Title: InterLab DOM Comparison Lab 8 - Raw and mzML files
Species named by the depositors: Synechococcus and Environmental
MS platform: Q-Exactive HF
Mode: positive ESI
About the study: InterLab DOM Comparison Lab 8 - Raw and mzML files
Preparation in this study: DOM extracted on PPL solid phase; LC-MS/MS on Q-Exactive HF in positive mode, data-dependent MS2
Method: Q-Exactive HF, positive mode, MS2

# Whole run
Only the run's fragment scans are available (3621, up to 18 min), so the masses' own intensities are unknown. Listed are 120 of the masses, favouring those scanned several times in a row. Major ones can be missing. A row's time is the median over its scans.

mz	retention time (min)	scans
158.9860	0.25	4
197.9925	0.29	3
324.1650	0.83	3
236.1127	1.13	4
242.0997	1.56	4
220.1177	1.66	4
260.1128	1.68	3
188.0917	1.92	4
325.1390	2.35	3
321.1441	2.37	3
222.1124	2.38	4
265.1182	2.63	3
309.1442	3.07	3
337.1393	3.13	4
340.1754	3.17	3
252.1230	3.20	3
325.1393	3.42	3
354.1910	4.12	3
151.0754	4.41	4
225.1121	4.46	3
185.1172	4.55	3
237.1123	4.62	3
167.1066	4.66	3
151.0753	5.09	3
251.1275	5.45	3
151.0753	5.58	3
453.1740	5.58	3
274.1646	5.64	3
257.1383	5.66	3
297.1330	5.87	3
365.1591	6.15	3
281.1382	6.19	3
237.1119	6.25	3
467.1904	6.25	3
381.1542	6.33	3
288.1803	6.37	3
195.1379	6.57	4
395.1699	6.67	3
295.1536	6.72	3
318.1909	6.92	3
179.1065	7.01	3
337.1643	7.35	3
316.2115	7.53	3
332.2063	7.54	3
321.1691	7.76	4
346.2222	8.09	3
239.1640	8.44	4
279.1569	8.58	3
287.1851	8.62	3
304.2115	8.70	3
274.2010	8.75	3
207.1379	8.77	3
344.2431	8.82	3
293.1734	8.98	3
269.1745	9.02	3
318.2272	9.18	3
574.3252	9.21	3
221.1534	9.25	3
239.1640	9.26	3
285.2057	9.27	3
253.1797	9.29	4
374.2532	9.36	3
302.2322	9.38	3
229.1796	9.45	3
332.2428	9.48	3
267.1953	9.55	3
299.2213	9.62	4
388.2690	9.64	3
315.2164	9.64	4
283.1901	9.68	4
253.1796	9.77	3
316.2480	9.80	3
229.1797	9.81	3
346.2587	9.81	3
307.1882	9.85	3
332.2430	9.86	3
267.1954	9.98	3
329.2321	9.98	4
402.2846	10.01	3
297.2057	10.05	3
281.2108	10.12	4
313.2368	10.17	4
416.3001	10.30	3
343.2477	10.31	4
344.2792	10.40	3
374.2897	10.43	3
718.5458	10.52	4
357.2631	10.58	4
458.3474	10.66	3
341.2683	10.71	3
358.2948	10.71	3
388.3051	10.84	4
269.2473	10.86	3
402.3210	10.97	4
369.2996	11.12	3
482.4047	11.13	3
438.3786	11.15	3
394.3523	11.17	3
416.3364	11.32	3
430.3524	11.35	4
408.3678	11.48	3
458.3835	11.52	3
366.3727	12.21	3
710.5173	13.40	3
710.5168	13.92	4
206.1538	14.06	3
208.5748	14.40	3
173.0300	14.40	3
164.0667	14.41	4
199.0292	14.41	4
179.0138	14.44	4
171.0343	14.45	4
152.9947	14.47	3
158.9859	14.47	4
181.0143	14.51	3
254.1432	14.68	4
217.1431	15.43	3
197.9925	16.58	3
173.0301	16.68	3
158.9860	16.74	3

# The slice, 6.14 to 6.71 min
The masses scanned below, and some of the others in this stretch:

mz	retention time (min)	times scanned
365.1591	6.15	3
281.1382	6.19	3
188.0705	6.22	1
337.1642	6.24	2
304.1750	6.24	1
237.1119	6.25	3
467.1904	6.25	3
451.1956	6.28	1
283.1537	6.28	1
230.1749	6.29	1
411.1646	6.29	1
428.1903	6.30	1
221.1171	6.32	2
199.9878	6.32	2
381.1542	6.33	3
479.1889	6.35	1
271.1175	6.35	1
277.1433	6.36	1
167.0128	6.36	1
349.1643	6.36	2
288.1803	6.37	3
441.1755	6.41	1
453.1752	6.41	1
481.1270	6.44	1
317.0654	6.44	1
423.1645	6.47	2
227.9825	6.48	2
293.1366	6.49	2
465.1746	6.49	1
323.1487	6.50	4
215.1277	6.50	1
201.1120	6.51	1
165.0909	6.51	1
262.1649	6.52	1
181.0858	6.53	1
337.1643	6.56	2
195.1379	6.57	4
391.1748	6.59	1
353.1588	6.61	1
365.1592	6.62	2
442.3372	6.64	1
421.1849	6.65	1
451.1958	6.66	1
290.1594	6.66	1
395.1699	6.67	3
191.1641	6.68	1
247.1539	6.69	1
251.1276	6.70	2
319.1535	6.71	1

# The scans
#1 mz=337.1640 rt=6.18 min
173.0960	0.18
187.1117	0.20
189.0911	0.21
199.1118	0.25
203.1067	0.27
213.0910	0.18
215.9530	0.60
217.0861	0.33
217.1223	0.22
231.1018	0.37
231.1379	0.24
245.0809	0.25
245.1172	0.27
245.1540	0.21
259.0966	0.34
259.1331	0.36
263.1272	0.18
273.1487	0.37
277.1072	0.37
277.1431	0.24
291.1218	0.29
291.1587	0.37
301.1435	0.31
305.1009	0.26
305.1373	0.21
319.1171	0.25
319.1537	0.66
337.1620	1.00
Mass differences fit H2O to 319.1537, 2 H2O to 301.1435, CH2O2 to 291.1587, CH2O2 + H2O to 273.1487. Low-mass fragments fit 173.0960 C12H13O+. No confident formula. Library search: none.

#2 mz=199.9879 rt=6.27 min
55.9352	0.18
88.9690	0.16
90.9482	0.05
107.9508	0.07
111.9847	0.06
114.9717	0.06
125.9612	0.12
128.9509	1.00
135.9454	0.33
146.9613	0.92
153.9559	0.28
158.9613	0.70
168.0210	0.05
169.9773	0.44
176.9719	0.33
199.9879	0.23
Likely inorganic or metal-containing ion.

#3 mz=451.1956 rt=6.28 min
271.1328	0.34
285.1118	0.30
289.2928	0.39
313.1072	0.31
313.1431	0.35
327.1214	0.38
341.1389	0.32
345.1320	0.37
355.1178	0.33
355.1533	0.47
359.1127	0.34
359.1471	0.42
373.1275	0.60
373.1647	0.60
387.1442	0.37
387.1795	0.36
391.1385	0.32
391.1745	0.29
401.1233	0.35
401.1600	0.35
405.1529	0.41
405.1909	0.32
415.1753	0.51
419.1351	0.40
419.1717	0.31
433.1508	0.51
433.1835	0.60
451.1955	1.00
Ion C23H31O9+, likely [M+H]+ of C23H30O9; structure open.

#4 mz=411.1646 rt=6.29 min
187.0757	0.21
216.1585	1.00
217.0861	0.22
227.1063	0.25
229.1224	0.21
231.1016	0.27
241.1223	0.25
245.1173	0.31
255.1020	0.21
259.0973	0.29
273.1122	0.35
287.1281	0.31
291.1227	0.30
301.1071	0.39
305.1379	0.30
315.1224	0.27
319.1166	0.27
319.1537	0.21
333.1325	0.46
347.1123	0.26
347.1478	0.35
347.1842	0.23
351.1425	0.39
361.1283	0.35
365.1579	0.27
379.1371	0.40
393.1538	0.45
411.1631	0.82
Mass differences fit C6H12O6 to 231.1016. No confident formula. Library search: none.

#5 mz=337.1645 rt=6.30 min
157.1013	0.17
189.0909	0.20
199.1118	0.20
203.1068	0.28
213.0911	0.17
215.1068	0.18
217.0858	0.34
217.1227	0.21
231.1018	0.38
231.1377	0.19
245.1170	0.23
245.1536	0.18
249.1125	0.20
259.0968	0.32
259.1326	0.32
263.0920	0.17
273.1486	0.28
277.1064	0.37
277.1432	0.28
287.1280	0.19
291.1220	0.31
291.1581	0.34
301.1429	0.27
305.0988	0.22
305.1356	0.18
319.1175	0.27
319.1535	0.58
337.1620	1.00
Mass differences fit C2H4O2 to 277.1432, CH2O2 + H2O to 273.1486, C6H12O6 to 157.1013. Low-mass fragments fit 157.1013 C12H13+. No confident formula. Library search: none.

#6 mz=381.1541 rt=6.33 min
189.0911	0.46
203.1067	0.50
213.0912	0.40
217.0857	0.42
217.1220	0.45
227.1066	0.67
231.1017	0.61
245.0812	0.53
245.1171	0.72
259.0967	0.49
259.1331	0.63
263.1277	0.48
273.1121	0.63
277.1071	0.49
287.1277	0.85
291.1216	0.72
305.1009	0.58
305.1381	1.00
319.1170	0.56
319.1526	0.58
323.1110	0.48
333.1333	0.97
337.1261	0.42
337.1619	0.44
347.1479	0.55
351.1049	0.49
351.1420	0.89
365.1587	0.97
Ion C19H25O8+, likely [M+H]+ of C19H24O8; structure open.
Peaks: 189.0911 C12H13O2+ (loss of C7H12O6); 203.1067 C13H15O2+ (loss of C6H10O6); 213.0912 C14H13O2+ (loss of C5H12O6); 217.0857 C13H13O3+ (loss of C6H12O5); 217.1220 C14H17O2+ (loss of C5H8O6); 227.1066 C15H15O2+ (loss of C4H10O6); 231.1017 C14H15O3+ (loss of C5H10O5); 245.0812 C14H13O4+ (loss of C5H12O4); 245.1171 C15H17O3+ (loss of C4H8O5); 259.0967 C15H15O4+ (loss of C4H10O4); 259.1331 C16H19O3+ (loss of C3H6O5); 263.1277 C15H19O4+ (loss of C4H6O4); 273.1121 C16H17O4+ (loss of C3H8O4); 277.1071 C15H17O5+ (loss of C4H8O3); 287.1277 C17H19O4+ (loss of C2H6O4); 305.1381 C17H21O5+ (loss of C2H4O3); 333.1333 C18H21O6+ (loss of CH4O2)

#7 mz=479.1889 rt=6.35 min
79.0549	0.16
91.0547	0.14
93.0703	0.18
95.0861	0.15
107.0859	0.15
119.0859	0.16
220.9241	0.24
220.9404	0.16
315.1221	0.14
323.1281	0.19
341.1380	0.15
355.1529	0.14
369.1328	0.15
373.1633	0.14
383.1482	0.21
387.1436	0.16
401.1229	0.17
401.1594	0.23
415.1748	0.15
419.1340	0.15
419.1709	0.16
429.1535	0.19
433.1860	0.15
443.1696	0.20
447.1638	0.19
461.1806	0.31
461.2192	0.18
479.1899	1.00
Ion formula probably C22H32NaO10+.
Peaks: 79.0549 C6H7+; 91.0547 C7H7+; 93.0703 C7H9+; 95.0861 C7H11+; 107.0859 C8H11+; 119.0859 C9H11+; 323.1281 C20H19O4+; 341.1380 C20H21O5+; 355.1529 C19H24NaO5+ (loss of C3H8O5); 373.1633 C19H26NaO6+ (loss of C3H6O4); 387.1436 C21H23O7+; 401.1594 C22H25O7+; 415.1748 C21H28NaO7+ (loss of CH2O2 + H2O); 419.1709 C22H27O8+; 447.1638 C21H28NaO9+ (loss of CH4O); 461.1806 C22H30NaO9+ (loss of H2O); 479.1899 C22H32NaO10+ (precursor)

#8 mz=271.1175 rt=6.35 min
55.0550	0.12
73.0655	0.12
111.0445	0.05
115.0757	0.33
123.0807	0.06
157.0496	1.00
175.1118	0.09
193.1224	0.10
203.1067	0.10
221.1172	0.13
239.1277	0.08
Ion formula probably C13H19O6+.
Peaks: 55.0550 C4H7+; 73.0655 C4H9O+ (loss of C9H10O5); 111.0445 C6H7O2+ (loss of C7H12O4); 115.0757 C6H11O2+ (loss of C7H8O4); 123.0807 C8H11O+ (loss of C5H8O5); 157.0496 C7H9O4+ (loss of C6H10O2); 175.1118 C12H15O+ (loss of CH4O5); 193.1224 C12H17O2+ (loss of CH2O4)

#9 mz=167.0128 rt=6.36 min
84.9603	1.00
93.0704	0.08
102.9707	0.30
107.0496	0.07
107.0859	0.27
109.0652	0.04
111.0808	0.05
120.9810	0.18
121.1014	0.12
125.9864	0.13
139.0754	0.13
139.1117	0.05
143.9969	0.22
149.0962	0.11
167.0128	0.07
Reads as calcium adduct ion (CaC5H7N2O2+).

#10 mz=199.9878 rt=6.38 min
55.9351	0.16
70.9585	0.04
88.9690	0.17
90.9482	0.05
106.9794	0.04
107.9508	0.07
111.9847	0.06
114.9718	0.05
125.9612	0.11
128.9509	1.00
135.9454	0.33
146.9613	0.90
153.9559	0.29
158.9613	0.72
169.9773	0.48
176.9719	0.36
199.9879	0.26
Likely inorganic or metal-containing ion.

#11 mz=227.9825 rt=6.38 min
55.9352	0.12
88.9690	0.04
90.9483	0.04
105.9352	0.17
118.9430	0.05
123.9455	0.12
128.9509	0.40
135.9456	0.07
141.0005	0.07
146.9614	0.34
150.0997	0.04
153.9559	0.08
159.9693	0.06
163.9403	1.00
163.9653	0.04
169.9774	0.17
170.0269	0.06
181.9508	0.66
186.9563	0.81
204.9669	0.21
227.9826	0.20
Likely inorganic or metal-containing ion.

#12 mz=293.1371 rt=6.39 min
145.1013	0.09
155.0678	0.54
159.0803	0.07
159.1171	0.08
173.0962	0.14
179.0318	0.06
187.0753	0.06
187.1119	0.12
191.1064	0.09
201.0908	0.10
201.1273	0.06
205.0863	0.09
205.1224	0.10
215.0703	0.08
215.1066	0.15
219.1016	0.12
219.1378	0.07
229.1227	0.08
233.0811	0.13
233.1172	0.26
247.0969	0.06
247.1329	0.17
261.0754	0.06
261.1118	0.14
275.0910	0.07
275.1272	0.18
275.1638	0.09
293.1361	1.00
Mass differences fit H2O to 275.1272, CH4O to 261.1118, CH2O2 to 247.1329, C2H4O2 to 233.1172. Low-mass fragments fit 159.1171 C12H15+, 159.0803 C11H11O+, 145.1013 C11H13+. No confident formula. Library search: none.

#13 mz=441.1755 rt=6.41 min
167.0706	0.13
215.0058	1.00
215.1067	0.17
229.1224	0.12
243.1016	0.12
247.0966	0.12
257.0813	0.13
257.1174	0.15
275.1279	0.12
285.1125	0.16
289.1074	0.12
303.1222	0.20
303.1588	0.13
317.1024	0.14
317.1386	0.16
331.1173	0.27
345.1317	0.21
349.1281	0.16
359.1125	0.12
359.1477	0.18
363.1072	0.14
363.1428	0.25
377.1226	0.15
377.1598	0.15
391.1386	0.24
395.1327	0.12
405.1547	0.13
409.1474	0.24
Ion C21H29O10+, likely [M+H]+ of C21H28O10; structure open.
Peaks: 167.0706 C9H11O3+; 215.1067 C14H15O2+; 229.1224 C15H17O2+; 243.1016 C15H15O3+ (loss of C6H14O7); 247.0966 C14H15O4+ (loss of C7H14O6); 257.1174 C16H17O3+ (loss of C5H12O7); 275.1279 C16H19O4+ (loss of C5H10O6); 289.1074 C16H17O5+ (loss of C5H12O5); 303.1588 C18H23O4+ (loss of C3H6O6); 317.1386 C18H21O5+ (loss of C3H8O5); 331.1173 C18H19O6+; 349.1281 C18H21O7+ (loss of C3H8O3); 359.1125 C19H19O7+; 363.1072 C18H19O8+; 377.1598 C20H25O7+ (loss of CH2O2 + H2O); 391.1386 C20H23O8+; 405.1547 C21H25O8+ (loss of 2 H2O)

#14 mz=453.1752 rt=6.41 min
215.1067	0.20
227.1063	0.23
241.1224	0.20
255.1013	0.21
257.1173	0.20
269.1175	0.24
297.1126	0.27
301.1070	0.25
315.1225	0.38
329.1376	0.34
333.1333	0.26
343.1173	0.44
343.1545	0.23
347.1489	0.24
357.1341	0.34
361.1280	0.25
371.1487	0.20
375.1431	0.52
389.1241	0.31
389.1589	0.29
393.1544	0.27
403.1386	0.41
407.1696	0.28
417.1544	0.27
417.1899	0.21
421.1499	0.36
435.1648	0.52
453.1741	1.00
Ion C22H29O10+, likely [M+H]+ of C22H28O10; structure open.
Peaks: 215.1067 C14H15O2+; 227.1063 C15H15O2+; 241.1224 C16H17O2+; 255.1013 C16H15O3+ (loss of C6H14O7); 257.1173 C16H17O3+ (loss of C6H12O7); 269.1175 C17H17O3+ (loss of C5H12O7); 301.1070 C17H17O5+ (loss of C5H12O5); 315.1225 C18H19O5+ (loss of C4H10O5); 333.1333 C18H21O6+ (loss of C4H8O4); 343.1173 C19H19O6+; 343.1545 C20H23O5+ (loss of C2H6O5); 347.1489 C19H23O6+ (loss of C3H6O4); 357.1341 C20H21O6+; 361.1280 C19H21O7+ (loss of C3H8O3); 371.1487 C21H23O6+; 389.1241 C20H21O8+; 393.1544 C20H25O8+ (loss of C2H4O2); 403.1386 C21H23O8+; 417.1544 C22H25O8+ (loss of 2 H2O); 421.1499 C21H25O9+ (loss of CH4O); 435.1648 C22H27O9+ (loss of H2O); 453.1741 C22H29O10+ (precursor)

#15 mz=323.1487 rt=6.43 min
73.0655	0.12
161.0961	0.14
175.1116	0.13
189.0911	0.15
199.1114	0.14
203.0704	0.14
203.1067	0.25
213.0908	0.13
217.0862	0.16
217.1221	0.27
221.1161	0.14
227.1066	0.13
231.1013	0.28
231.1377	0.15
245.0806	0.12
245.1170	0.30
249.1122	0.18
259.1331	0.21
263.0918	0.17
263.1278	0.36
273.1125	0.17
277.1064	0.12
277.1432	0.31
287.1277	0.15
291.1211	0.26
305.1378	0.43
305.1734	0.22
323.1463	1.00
Mass differences fit 2 H2O to 287.1277, CH2O2 to 277.1432, C2H4O2 to 263.1278, CH2O2 + H2O to 259.1331. Low-mass fragments fit 161.0961 C11H13O+. No confident formula. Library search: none.

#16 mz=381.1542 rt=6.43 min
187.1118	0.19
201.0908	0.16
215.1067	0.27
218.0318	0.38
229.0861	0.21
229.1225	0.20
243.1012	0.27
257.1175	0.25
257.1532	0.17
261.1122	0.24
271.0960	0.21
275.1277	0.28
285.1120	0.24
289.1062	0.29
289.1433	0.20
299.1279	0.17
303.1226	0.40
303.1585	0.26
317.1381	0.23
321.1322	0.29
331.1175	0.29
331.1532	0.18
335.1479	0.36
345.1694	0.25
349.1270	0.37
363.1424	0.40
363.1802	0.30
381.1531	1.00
Ion C19H25O8+, likely [M+H]+ of C19H24O8; structure open.
Peaks: 187.1118 C13H15O+ (loss of C6H10O7); 201.0908 C13H13O2+ (loss of C6H12O6); 215.1067 C14H15O2+ (loss of C5H10O6); 229.0861 C14H13O3+ (loss of C5H12O5); 229.1225 C15H17O2+ (loss of C4H8O6); 243.1012 C15H15O3+ (loss of C4H10O5); 257.1175 C16H17O3+ (loss of C3H8O5); 257.1532 C17H21O2+ (loss of C2H4O6); 261.1122 C15H17O4+ (loss of C4H8O4); 275.1277 C16H19O4+ (loss of C3H6O4); 285.1120 C17H17O4+; 289.1433 C17H21O4+ (loss of C2H4O4); 299.1279 C18H19O4+; 303.1226 C17H19O5+ (loss of C2H6O3); 317.1381 C18H21O5+ (loss of CH2O2 + H2O); 331.1175 C18H19O6+; 381.1531 C19H25O8+ (precursor)

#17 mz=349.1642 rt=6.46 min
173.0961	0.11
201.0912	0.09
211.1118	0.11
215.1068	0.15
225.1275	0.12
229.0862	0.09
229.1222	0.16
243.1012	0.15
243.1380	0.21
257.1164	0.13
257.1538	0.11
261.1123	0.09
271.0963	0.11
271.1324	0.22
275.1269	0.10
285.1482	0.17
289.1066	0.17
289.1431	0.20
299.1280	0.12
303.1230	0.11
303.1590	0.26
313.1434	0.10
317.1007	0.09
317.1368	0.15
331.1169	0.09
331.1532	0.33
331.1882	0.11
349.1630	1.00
Mass differences fit CH2O2 to 303.1590, C2H6O to 303.1230, C2H4O2 to 289.1431, CH2O2 + H2O to 285.1482. No confident formula. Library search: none.

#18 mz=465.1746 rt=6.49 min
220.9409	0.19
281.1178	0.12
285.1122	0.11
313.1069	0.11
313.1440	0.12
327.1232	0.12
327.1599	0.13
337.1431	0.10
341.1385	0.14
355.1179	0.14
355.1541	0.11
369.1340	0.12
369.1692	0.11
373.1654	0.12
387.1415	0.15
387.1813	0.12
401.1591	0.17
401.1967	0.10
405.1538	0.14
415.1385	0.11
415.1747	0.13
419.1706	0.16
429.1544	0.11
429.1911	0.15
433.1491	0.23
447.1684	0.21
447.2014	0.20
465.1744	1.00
Ion formula probably C23H29O10+.
Peaks: 281.1178 C18H17O3+ (loss of C5H12O7); 285.1122 C17H17O4+ (loss of C6H12O6); 313.1069 C18H17O5+ (loss of C5H12O5); 313.1440 C19H21O4+ (loss of C4H8O6); 327.1232 C19H19O5+ (loss of C4H10O5); 327.1599 C20H23O4+ (loss of C3H6O6); 341.1385 C20H21O5+ (loss of C3H8O5); 355.1179 C20H19O6+; 355.1541 C21H23O5+ (loss of C2H6O5); 369.1340 C21H21O6+; 373.1654 C21H25O6+ (loss of C2H4O4); 387.1813 C22H27O6+ (loss of CH2O4); 401.1591 C22H25O7+ (loss of CH2O2 + H2O); 415.1385 C22H23O8+; 419.1706 C22H27O8+ (loss of CH2O2); 429.1544 C23H25O8+ (loss of 2 H2O); 433.1491 C22H25O9+ (loss of CH4O); 465.1744 C23H29O10+ (precursor)

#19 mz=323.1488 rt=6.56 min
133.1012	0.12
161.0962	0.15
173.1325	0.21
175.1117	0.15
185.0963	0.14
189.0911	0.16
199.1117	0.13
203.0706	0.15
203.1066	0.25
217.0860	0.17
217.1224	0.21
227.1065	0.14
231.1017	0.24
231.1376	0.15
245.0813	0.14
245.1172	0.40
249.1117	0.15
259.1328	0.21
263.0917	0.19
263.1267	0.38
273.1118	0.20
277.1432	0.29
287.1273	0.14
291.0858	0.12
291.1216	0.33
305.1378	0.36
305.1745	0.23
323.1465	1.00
Mass differences fit 2 H2O to 287.1273, CH2O2 to 277.1432, CH2O2 + H2O to 259.1328, C6H10O5 to 161.0962. Low-mass fragments fit 173.1325 C13H17+, 133.1012 C10H13+. No confident formula. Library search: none.

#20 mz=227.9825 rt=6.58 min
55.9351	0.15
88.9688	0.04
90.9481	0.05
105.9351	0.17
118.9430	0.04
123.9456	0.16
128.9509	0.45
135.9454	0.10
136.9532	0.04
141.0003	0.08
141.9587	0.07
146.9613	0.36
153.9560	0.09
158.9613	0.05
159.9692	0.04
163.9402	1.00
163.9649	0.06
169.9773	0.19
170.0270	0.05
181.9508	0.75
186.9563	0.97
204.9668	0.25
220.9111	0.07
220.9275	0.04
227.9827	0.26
Likely inorganic or metal-containing ion.

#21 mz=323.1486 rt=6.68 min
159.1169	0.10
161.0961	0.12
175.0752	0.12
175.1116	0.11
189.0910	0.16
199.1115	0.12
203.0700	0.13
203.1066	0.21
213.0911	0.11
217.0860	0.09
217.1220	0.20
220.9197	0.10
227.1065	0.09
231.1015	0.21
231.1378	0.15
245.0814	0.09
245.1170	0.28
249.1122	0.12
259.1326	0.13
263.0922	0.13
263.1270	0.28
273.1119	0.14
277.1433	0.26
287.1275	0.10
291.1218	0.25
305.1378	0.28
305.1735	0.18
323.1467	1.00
Mass differences fit H2O to 305.1378, CH2O2 to 277.1433, CH2O2 + H2O to 259.1326, C6H10O5 to 161.0961. Low-mass fragments fit 161.0961 C11H13O+, 159.1169 C12H15+. No confident formula. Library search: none.

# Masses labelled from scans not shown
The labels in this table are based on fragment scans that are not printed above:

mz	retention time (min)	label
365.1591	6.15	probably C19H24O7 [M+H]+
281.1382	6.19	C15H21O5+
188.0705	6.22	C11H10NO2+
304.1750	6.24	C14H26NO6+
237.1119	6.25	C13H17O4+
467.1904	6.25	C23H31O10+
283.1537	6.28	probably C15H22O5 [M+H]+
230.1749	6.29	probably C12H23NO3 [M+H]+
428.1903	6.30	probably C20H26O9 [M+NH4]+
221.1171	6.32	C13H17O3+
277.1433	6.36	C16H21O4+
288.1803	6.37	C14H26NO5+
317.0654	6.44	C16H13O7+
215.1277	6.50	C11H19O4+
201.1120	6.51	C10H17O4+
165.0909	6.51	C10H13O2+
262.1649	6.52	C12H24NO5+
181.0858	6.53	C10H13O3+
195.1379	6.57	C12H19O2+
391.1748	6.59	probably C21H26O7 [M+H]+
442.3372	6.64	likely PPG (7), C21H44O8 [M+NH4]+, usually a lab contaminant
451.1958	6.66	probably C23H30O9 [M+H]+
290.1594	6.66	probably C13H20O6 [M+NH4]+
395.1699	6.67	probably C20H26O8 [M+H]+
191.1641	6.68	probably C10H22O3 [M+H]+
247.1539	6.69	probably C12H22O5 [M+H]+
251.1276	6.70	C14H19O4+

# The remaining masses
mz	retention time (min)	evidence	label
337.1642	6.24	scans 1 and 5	unknown
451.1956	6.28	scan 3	probably C23H30O9 [M+H]+
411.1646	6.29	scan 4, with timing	probably [M+H]+ of the molecule that gives 428.1903 (C20H26O9)
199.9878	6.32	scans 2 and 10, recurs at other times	probably an inorganic or metal-containing ion (perhaps background, or a peak's tail)
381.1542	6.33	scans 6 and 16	probably C19H24O8 [M+H]+
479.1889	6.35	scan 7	tentatively C22H32NaO10+
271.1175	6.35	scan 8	tentatively C13H19O6+
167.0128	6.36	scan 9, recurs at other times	probably a calcium adduct ion (perhaps background, or a peak's tail)
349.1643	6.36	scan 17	unknown
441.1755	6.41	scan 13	probably C21H28O10 [M+H]+
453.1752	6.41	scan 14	probably C22H28O10 [M+H]+
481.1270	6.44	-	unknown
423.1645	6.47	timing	probably [M+H-H2O]+ of the molecule that gives 441.1755 (C21H28O10)
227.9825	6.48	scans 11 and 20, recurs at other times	probably an inorganic or metal-containing ion (perhaps background, or a peak's tail)
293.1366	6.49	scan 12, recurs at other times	unknown (perhaps background, or a peak's tail)
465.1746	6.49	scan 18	tentatively C23H29O10+
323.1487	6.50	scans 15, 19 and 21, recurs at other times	unknown (perhaps background, or a peak's tail)
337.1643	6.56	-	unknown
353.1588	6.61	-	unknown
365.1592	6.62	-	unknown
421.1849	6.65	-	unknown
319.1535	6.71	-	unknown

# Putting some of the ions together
- At 6.30 min, 2 masses probably come from one molecule, C20H26O9: 428.1903 [M+NH4]+ and 411.1646 [M+H]+.
- At 6.41 min, 2 masses probably come from one molecule, C21H28O10: 441.1755 [M+H]+ and 423.1645 [M+H-H2O]+.